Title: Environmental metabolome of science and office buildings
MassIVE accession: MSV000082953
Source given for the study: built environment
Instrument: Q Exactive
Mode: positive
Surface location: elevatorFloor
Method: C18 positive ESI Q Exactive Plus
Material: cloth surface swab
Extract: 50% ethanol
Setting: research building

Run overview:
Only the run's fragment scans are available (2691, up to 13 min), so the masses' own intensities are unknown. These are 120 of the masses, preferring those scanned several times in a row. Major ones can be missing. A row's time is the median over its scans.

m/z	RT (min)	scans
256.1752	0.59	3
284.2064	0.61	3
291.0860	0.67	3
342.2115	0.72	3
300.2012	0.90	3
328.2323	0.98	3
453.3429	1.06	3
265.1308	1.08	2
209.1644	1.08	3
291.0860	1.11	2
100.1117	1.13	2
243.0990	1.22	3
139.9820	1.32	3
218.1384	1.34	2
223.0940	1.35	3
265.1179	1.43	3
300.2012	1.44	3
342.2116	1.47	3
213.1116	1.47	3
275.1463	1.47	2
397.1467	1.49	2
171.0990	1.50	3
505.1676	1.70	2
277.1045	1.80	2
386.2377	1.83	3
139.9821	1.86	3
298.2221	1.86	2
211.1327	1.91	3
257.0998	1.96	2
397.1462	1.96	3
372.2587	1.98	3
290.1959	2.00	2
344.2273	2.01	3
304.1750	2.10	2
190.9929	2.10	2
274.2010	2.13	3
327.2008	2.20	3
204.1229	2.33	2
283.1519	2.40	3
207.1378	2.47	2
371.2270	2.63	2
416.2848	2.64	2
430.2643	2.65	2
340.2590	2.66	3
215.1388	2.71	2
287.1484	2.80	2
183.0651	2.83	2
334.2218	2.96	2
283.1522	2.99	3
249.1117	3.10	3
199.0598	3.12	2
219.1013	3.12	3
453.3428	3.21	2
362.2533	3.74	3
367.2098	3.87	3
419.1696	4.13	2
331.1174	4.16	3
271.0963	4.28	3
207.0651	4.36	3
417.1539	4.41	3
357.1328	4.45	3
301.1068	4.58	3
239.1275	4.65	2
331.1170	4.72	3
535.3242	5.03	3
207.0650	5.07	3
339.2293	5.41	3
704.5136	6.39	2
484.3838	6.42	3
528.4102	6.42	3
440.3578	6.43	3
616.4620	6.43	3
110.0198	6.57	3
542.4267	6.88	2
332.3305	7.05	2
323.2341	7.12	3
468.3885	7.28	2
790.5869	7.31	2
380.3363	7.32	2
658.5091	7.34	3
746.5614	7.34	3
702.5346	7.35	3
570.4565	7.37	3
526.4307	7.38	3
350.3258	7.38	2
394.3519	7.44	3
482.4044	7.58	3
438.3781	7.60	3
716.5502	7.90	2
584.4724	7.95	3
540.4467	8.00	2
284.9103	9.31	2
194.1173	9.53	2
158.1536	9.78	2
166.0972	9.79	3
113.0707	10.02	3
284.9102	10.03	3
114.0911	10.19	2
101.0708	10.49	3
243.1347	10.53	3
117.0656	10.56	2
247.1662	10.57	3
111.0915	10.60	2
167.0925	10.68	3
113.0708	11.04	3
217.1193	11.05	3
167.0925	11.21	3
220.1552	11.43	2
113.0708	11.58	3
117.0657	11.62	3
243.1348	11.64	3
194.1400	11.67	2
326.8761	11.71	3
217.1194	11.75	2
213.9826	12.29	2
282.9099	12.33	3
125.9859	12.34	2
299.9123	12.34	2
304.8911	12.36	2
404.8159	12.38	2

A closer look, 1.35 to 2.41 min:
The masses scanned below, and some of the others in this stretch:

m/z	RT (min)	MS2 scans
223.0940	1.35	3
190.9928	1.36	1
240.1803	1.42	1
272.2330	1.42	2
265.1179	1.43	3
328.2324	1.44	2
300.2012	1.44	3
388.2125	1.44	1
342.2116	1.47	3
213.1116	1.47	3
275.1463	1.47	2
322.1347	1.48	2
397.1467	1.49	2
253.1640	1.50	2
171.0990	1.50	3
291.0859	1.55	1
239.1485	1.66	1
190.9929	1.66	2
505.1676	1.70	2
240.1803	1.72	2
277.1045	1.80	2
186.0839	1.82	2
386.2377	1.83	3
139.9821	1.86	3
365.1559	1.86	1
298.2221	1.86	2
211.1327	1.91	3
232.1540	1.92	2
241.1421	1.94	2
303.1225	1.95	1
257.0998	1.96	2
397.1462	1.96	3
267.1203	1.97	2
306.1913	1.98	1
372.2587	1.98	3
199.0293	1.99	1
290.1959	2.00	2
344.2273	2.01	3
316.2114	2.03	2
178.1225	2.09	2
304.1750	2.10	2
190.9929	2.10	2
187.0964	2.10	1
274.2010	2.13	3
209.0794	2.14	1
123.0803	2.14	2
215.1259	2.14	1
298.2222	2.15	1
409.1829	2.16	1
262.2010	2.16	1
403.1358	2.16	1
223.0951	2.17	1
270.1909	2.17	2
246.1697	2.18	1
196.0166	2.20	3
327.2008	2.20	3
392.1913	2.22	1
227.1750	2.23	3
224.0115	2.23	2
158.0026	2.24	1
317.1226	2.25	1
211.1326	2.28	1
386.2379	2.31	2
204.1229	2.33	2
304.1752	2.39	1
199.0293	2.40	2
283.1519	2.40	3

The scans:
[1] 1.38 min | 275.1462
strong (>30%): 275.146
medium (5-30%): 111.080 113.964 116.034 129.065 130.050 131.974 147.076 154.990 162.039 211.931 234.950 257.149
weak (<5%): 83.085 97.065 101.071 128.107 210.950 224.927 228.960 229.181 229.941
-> Ion formula C11H24NaO6+; adduct and structure open. This ion alone may not settle the call.

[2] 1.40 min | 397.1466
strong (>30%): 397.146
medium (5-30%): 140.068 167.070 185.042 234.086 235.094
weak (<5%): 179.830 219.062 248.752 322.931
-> Tentatively Dihydrosyringin, COc1cc(CCCO)cc(OC)c1OC1OC(CO)C(O)C(O)C1O or a related isomer (C17H26O9, [M+Na]+). Confidence 0.50.
Possible structures for C17H26O9 [M+Na]+ (probability): Dihydrosyringin, COc1cc(CCCO)cc(OC)c1OC1OC(CO)C(O)C(O)C1O (41%); none of these (59%)
Assigned peaks: 397.146 C17H26NaO9+ (precursor); 235.094 C11H16NaO4+; 234.086 C11H15NaO4+•; 219.062 C10H12NaO4+; 185.042 C6H10NaO5+; 167.070 C9H11O3+

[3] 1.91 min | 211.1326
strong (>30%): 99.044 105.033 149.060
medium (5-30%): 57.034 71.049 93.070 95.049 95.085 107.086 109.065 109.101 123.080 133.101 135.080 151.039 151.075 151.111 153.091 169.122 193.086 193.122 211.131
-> Ion formula C12H19O3+; adduct and structure open. Confidence 1.00.
Assigned peaks: 211.131 C12H19O3+ (precursor); 193.122 C12H17O2+ loss of H2O; 169.122 C10H17O2+ loss of C2H2O; 153.091 C9H13O2+ loss of C3H6O; 151.111 C10H15O+ loss of C2H4O2; 151.075 C9H11O2+ loss of C3H8O; 149.060 C9H9O2+; 135.080 C9H11O+ loss of C3H8O2; 133.101 C10H13+ loss of C2H6O3; 123.080 C8H11O+ loss of C4H8O2; 109.101 C8H13+; 109.065 C7H9O+; 107.086 C8H11+; 105.033 C7H5O+; 99.044 C5H7O2+; 95.085 C7H11+; 95.049 C6H7O+; 93.070 C7H9+; 71.049 C4H7O+; 57.034 C3H5O+

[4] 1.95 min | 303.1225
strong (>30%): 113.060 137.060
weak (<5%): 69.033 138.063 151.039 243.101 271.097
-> Ion formula C17H19O5+; adduct and structure open. Confidence 1.00.
Assigned peaks: 137.060 C8H9O2+; 113.060 C6H9O2+

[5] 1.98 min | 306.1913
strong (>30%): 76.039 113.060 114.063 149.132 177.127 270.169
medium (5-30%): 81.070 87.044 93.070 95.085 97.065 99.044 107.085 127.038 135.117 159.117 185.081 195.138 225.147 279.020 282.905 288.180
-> Ion formula probably C14H28NO6+. This ion alone may not settle the call. Confidence 0.51.
Assigned peaks: 288.180 C14H26NO5+ loss of H2O; 270.169 C14H24NO4+ loss of 2 H2O; 225.147 C13H21O3+; 195.138 C12H19O2+; 177.127 C12H17O+; 159.117 C12H15+; 149.132 C11H17+; 135.117 C10H15+; 127.038 C6H7O3+; 113.060 C6H9O2+; 107.085 C8H11+; 99.044 C5H7O2+; 97.065 C6H9O+; 95.085 C7H11+; 93.070 C7H9+; 87.044 C4H7O2+; 81.070 C6H9+; 76.039 C2H6NO2+

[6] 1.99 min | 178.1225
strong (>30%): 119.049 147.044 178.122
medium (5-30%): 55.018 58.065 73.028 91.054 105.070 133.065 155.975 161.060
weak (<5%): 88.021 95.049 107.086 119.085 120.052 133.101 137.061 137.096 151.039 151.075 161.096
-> Ion formula C11H16NO+; adduct and structure open. Confidence 0.94.
Possible structures for C11H16NO [M]+ (probability): trimethyl(phenacyl)azanium, C[N+](C)(C)CC(=O)c1ccccc1 (33%); none of these (67%)
Assigned peaks: 178.122 C11H16NO+ (precursor); 161.096 C11H13O+ loss of NH3; 137.096 C9H13O+ loss of C2H3N; 133.101 C10H13+ loss of CH3NO; 133.065 C9H9O+ loss of C2H7N; 119.085 C9H11+ loss of C2H5NO; 119.049 C8H7O+ loss of C3H9N; 107.086 C8H11+ loss of C3H5NO; 105.070 C8H9+ loss of C3H7NO; 95.049 C6H7O+ loss of C5H9N; 91.054 C7H7+ loss of C4H9NO; 58.065 C3H8N+; 55.018 C3H3O+

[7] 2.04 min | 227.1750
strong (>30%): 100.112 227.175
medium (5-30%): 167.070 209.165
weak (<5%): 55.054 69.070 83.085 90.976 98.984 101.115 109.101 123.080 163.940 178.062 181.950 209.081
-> Ion formula C12H23N2O2+; adduct and structure open. Confidence 1.00.
Assigned peaks: 227.175 C12H23N2O2+ (precursor); 209.165 C12H21N2O+ loss of H2O; 100.112 C6H14N+; 83.085 C6H11+

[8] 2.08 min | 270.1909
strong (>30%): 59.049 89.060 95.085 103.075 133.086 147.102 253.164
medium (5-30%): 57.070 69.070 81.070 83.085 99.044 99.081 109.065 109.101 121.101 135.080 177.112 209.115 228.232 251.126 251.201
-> [M+NH4]+ of C11H24O6, probably 2,5,8,11,14-Pentaoxahexadecan-16-ol, COCCOCCOCCOCCOCCO. Confidence 0.86.
Possible structures for C11H24O6 [M+NH4]+ (probability): 2,5,8,11,14-Pentaoxahexadecan-16-ol, COCCOCCOCCOCCOCCO (86%); none of these (14%)
Assigned peaks: 253.164 C11H25O6+ loss of NH3; 177.112 C8H17O4+; 147.102 C7H15O3+ from *CCOCCOCCOC; 135.080 C9H11O+; 133.086 C6H13O3+; 121.101 C9H13+; 109.101 C8H13+; 109.065 C7H9O+; 103.075 C5H11O2+ from *CCOCCOC; 99.081 C6H11O+; 99.044 C5H7O2+; 95.085 C7H11+; 89.060 C4H9O2+; 83.085 C6H11+; 81.070 C6H9+; 69.070 C5H9+; 59.049 C3H7O+; 57.070 C4H9+

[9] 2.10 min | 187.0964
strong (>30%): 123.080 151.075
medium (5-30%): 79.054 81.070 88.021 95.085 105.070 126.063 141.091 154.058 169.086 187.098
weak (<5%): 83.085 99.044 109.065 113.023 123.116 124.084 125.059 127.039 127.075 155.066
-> Ion formula C9H15O4+; adduct and structure open. Confidence 1.00.
Assigned peaks: 187.098 C9H15O4+ (precursor); 169.086 C9H13O3+ loss of H2O; 151.075 C9H11O2+ loss of 2 H2O; 141.091 C8H13O2+ loss of CH2O2; 127.075 C7H11O2+ loss of C2H4O2; 127.039 C6H7O3+ loss of C3H8O; 125.059 C7H9O2+ loss of C2H6O2; 123.080 C8H11O+ loss of CH2O2 + H2O; 113.023 C5H5O3+ loss of C4H10O; 105.070 C8H9+; 95.085 C7H11+ loss of C2H4O4; 81.070 C6H9+; 79.054 C6H7+

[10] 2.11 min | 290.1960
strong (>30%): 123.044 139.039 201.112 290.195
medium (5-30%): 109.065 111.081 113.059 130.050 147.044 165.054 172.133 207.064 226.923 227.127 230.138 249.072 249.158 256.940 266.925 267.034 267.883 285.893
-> Ion formula probably C14H28NO5+. This scan alone may not settle the call. Confidence 0.71.
Assigned peaks: 290.195 C14H28NO5+ (precursor); 230.138 C11H20NO4+ loss of C3H8O; 227.127 C12H19O4+; 201.112 C10H17O4+ loss of C4H11NO; 172.133 C9H18NO2+; 147.044 C9H7O2+; 139.039 C7H7O3+; 130.050 C5H8NO3+; 123.044 C7H7O2+; 113.059 C6H9O2+; 111.081 C7H11O+; 109.065 C7H9O+

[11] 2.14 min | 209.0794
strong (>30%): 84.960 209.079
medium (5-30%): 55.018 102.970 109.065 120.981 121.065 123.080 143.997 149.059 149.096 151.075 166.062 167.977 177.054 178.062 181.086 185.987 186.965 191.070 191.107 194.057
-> Precursor loses CH4O to 177.054, C2H4O2 to 149.059, C3H2O3 to 123.080. Low-mass fragments fit 151.075 C9H11O2+, 149.096 C10H13O+, 123.080 C8H11O+, 121.065 C8H9O+, 109.065 C7H9O+, 55.018 C3H3O+.

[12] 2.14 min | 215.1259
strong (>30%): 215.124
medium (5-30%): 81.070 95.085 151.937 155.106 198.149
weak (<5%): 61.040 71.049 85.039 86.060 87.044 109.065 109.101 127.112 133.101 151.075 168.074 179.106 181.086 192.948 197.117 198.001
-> Low-mass fragments fit 155.106 C9H15O2+, 127.112 C8H15O+, 109.101 C8H13+, 109.065 C7H9O+, 95.085 C7H11+, 87.044 C4H7O2+, 81.070 C6H9+, 71.049 C4H7O+.

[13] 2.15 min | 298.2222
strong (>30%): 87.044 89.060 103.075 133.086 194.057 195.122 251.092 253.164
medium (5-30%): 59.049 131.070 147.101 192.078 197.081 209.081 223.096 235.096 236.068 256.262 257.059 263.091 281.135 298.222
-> Likely formula C13H28O6 ([M+NH4]+, ion C13H32NO6+). Confidence 0.92.
Assigned peaks: 298.222 C13H32NO6+ (precursor); 253.164 C11H25O6+ loss of C2H7N; 195.122 C8H19O5+; 147.101 C7H15O3+; 133.086 C6H13O3+; 131.070 C6H11O3+; 103.075 C5H11O2+; 89.060 C4H9O2+; 87.044 C4H7O2+; 59.049 C3H7O+

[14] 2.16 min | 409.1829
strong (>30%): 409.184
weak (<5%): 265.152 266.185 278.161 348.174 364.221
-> Ion formula probably C16H34KO9+. This ion alone may not settle the call.

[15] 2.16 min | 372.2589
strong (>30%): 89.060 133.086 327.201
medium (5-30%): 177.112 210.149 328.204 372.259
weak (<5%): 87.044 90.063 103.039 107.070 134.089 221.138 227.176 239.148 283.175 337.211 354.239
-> Likely formula C16H34O8 ([M+NH4]+, ion C16H38NO8+). Confidence 0.94. Likely class: Organooxygen compounds.
Possible structures for C16H34O8 [M+NH4]+ (probability): CCOCCOCCOCCOCCOCCOCCOCCO (20%); none of these (80%)
Assigned peaks: 372.259 C16H38NO8+ (precursor); 327.201 C14H31O8+ loss of C2H7N; 283.175 C12H27O7+ loss of C4H11NO; 239.148 C10H23O6+; 177.112 C8H17O4+; 133.086 C6H13O3+; 89.060 C4H9O2+

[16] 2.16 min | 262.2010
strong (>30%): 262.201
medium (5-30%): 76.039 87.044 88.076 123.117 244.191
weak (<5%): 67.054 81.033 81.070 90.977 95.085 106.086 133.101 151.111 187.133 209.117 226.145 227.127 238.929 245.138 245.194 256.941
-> Ion formula C13H28NO4+; adduct and structure open. Confidence 0.94.
Assigned peaks: 262.201 C13H28NO4+ (precursor); 244.191 C13H26NO3+ loss of H2O; 187.133 C10H19O3+ loss of C3H9NO; 151.111 C10H15O+; 133.101 C10H13+; 123.117 C9H15+; 106.086 C4H12NO2+; 95.085 C7H11+; 88.076 C4H10NO+; 87.044 C4H7O2+; 81.070 C6H9+; 81.033 C5H5O+; 76.039 C2H6NO2+; 67.054 C5H7+

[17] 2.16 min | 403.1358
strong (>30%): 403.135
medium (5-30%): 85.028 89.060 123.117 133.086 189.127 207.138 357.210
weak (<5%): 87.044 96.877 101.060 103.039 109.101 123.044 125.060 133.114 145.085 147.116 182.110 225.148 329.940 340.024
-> Ion formula probably C19H24NaO8+. This scan alone may not settle the call. Confidence 0.79.
Assigned peaks: 403.135 C19H24NaO8+ (precursor); 225.148 C13H21O3+; 207.138 C13H19O2+; 189.127 C13H17O+; 147.116 C11H15+; 145.085 C7H13O3+; 133.086 C6H13O3+; 125.060 C7H9O2+; 123.117 C9H15+; 123.044 C7H7O2+; 109.101 C8H13+; 103.039 C4H7O3+; 101.060 C5H9O2+; 89.060 C4H9O2+; 87.044 C4H7O2+; 85.028 C4H5O2+

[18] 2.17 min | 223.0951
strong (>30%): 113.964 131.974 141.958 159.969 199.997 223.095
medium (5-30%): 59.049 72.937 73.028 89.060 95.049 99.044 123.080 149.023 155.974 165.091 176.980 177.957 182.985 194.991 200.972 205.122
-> Low-mass fragments fit 165.091 C10H13O2+, 123.080 C8H11O+, 99.044 C5H7O2+, 95.049 C6H7O+, 89.060 C4H9O2+, 73.028 C3H5O2+, 59.049 C3H7O+. Possible markers: 89.060 (polyethylene glycol unit).

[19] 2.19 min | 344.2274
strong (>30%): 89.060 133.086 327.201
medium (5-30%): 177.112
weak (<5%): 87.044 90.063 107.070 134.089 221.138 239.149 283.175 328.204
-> heptaethylene glycol, OCCOCCOCCOCCOCCOCCOCCO; C14H30O8, [M+NH4]+. No standard was run. Confidence 0.96. Likely class: Organooxygen compounds.
Possible structures for C14H30O8 [M+NH4]+ (probability): heptaethylene glycol, OCCOCCOCCOCCOCCOCCOCCO (96%); none of these (4%)
Assigned peaks: 327.201 C14H31O8+ loss of NH3; 177.112 C8H17O4+ from *CCOCCOCCOCCO; 133.086 C6H13O3+ from *CCOCCOCCO; 89.060 C4H9O2+ from *CCOCCO

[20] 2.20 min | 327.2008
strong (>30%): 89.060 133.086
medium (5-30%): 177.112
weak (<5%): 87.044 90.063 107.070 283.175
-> heptaethylene glycol, OCCOCCOCCOCCOCCOCCOCCO; C14H30O8, [M+H]+. No standard was run. Confidence 0.98.
Possible structures for C14H30O8 [M+H]+ (probability): heptaethylene glycol, OCCOCCOCCOCCOCCOCCOCCO (98%); none of these (2%)
Assigned peaks: 177.112 C8H17O4+ from *CCOCCOCCOCCO; 133.086 C6H13O3+ from *CCOCCOCCO; 89.060 C4H9O2+ from *CCOCCO

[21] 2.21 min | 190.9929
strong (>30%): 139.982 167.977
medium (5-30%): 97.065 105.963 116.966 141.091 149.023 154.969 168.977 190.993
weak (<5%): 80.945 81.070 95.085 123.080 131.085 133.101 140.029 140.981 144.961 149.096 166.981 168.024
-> Likely inorganic or metal-containing ion. Confidence 0.80.

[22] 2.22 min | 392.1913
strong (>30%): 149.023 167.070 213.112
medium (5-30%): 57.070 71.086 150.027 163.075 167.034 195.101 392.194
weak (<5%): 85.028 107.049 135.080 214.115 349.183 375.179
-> Tentatively Dihydrosyringin, COc1cc(CCCO)cc(OC)c1OC1OC(CO)C(O)C(O)C1O or a related isomer (C17H26O9, [M+NH4]+). Confidence 0.52.
Possible structures for C17H26O9 [M+NH4]+ (probability): Dihydrosyringin, COc1cc(CCCO)cc(OC)c1OC1OC(CO)C(O)C(O)C1O (34%); none of these (66%)
Assigned peaks: 392.194 C17H30NO9+ (precursor); 213.112 C11H17O4+; 195.101 C11H15O3+; 167.070 C9H11O3+; 167.034 C8H7O4+; 163.075 C10H11O2+; 149.023 C8H5O3+; 107.049 C7H7O+; 71.086 C5H11+; 57.070 C4H9+

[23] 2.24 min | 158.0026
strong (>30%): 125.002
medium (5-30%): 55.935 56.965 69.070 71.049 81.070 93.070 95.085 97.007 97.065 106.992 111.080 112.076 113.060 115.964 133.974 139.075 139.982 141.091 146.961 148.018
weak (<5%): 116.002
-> No annotation.

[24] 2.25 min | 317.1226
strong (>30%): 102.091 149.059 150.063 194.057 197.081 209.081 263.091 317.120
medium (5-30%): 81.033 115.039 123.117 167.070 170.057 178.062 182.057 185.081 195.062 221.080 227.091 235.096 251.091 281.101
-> Precursor loses 2 H2O to 281.101, 3 H2O to 263.091, C5H8O4 to 185.081. Low-mass fragments fit 167.070 C9H11O3+, 123.117 C9H15+, 115.039 C5H7O3+, 102.091 C5H12NO+, 81.033 C5H5O+.

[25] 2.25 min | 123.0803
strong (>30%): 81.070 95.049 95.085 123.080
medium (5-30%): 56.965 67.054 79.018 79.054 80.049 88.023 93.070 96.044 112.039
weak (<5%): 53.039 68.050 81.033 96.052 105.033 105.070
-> Likely formula C8H10O ([M+H]+, ion C8H11O+). Confidence 0.85.
Assigned peaks: 123.080 C8H11O+ (precursor); 105.070 C8H9+ loss of H2O; 95.085 C7H11+ loss of CO; 95.049 C6H7O+ loss of C2H4; 93.070 C7H9+ loss of CH2O; 81.070 C6H9+ loss of C2H2O; 79.054 C6H7+ loss of C2H4O; 79.018 C5H3O+ loss of C3H8; 67.054 C5H7+ loss of C3H4O

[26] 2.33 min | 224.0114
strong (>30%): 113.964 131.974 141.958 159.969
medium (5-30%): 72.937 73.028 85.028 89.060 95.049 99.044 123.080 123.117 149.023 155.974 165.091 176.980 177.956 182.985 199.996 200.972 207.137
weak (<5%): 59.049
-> Probably not a sample metabolite as such: iron adduct ion, FeC7H10N3O2+. Confidence 0.86.

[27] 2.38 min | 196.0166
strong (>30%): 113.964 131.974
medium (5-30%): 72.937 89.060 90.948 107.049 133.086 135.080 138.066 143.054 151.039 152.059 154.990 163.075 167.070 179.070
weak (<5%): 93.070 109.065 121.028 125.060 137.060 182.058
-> Probably not a sample metabolite as such: iron adduct ion, FeC6H10N3O+. Confidence 0.73.

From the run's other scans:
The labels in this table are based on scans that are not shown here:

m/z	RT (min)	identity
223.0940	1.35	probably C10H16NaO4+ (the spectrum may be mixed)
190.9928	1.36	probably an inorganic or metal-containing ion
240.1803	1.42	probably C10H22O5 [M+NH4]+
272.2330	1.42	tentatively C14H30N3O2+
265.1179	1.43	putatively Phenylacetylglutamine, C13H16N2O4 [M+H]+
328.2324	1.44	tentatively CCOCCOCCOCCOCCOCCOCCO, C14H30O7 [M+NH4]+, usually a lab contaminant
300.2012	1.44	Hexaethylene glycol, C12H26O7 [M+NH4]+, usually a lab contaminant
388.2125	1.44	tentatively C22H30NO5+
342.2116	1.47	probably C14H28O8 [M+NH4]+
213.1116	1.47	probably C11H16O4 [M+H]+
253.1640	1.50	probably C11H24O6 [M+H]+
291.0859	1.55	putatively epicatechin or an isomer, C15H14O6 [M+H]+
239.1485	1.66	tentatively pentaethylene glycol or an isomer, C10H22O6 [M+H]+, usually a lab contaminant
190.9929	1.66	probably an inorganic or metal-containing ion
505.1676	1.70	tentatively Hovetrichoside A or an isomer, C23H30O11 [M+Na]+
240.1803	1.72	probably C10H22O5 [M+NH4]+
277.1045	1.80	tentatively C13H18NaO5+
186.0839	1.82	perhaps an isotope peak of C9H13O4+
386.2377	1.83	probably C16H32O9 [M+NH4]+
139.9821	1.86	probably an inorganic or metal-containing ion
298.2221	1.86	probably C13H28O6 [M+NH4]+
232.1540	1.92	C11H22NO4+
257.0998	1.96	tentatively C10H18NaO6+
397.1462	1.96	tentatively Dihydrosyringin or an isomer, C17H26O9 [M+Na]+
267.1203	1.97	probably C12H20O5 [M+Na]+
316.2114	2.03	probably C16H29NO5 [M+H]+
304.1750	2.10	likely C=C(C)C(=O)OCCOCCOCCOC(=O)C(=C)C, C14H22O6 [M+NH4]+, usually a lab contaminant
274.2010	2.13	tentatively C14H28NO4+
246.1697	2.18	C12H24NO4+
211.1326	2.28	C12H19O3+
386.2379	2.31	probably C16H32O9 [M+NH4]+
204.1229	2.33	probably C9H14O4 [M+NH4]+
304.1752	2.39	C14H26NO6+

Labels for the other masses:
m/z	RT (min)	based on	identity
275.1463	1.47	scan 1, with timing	probably [M+Na]+ of the molecule that gives 253.1640 (C11H24O6)
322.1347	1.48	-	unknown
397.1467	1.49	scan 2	tentatively Dihydrosyringin or an isomer, C17H26O9 [M+Na]+
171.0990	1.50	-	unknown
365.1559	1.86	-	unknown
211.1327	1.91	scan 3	C12H19O3+
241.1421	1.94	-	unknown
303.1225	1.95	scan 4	C17H19O5+
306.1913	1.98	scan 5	tentatively C14H28NO6+
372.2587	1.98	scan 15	probably C16H34O8 [M+NH4]+
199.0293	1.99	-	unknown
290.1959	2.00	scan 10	tentatively C14H28NO5+
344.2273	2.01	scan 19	heptaethylene glycol, C14H30O8 [M+NH4]+, usually a lab contaminant
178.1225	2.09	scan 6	C11H16NO+
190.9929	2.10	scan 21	probably an inorganic or metal-containing ion
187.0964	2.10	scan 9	C9H15O4+
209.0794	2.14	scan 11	unknown
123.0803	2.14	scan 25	probably C8H10O [M+H]+
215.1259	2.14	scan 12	unknown
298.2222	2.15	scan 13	probably C13H28O6 [M+NH4]+
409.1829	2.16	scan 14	tentatively C16H34KO9+
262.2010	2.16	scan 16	C13H28NO4+
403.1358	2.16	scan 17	tentatively C19H24NaO8+
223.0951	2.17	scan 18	unknown
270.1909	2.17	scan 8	likely 2,5,8,11,14-Pentaoxahexadecan-16-ol, C11H24O6 [M+NH4]+, usually a lab contaminant
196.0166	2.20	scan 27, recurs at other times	probably an iron adduct ion (perhaps background, or a peak's tail)
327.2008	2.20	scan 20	heptaethylene glycol, C14H30O8 [M+H]+, usually a lab contaminant
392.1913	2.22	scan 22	tentatively Dihydrosyringin or an isomer, C17H26O9 [M+NH4]+
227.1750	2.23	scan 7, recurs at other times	C12H23N2O2+ (perhaps background, or a peak's tail)
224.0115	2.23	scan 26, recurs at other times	probably an iron adduct ion (perhaps background, or a peak's tail)
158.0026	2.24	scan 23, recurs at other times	unknown (perhaps background, or a peak's tail)
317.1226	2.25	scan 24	unknown
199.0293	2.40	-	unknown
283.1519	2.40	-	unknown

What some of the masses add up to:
- At 1.50 min, 2 masses probably come from one molecule, C11H24O6: 253.1640 [M+H]+ and 275.1463 [M+Na]+.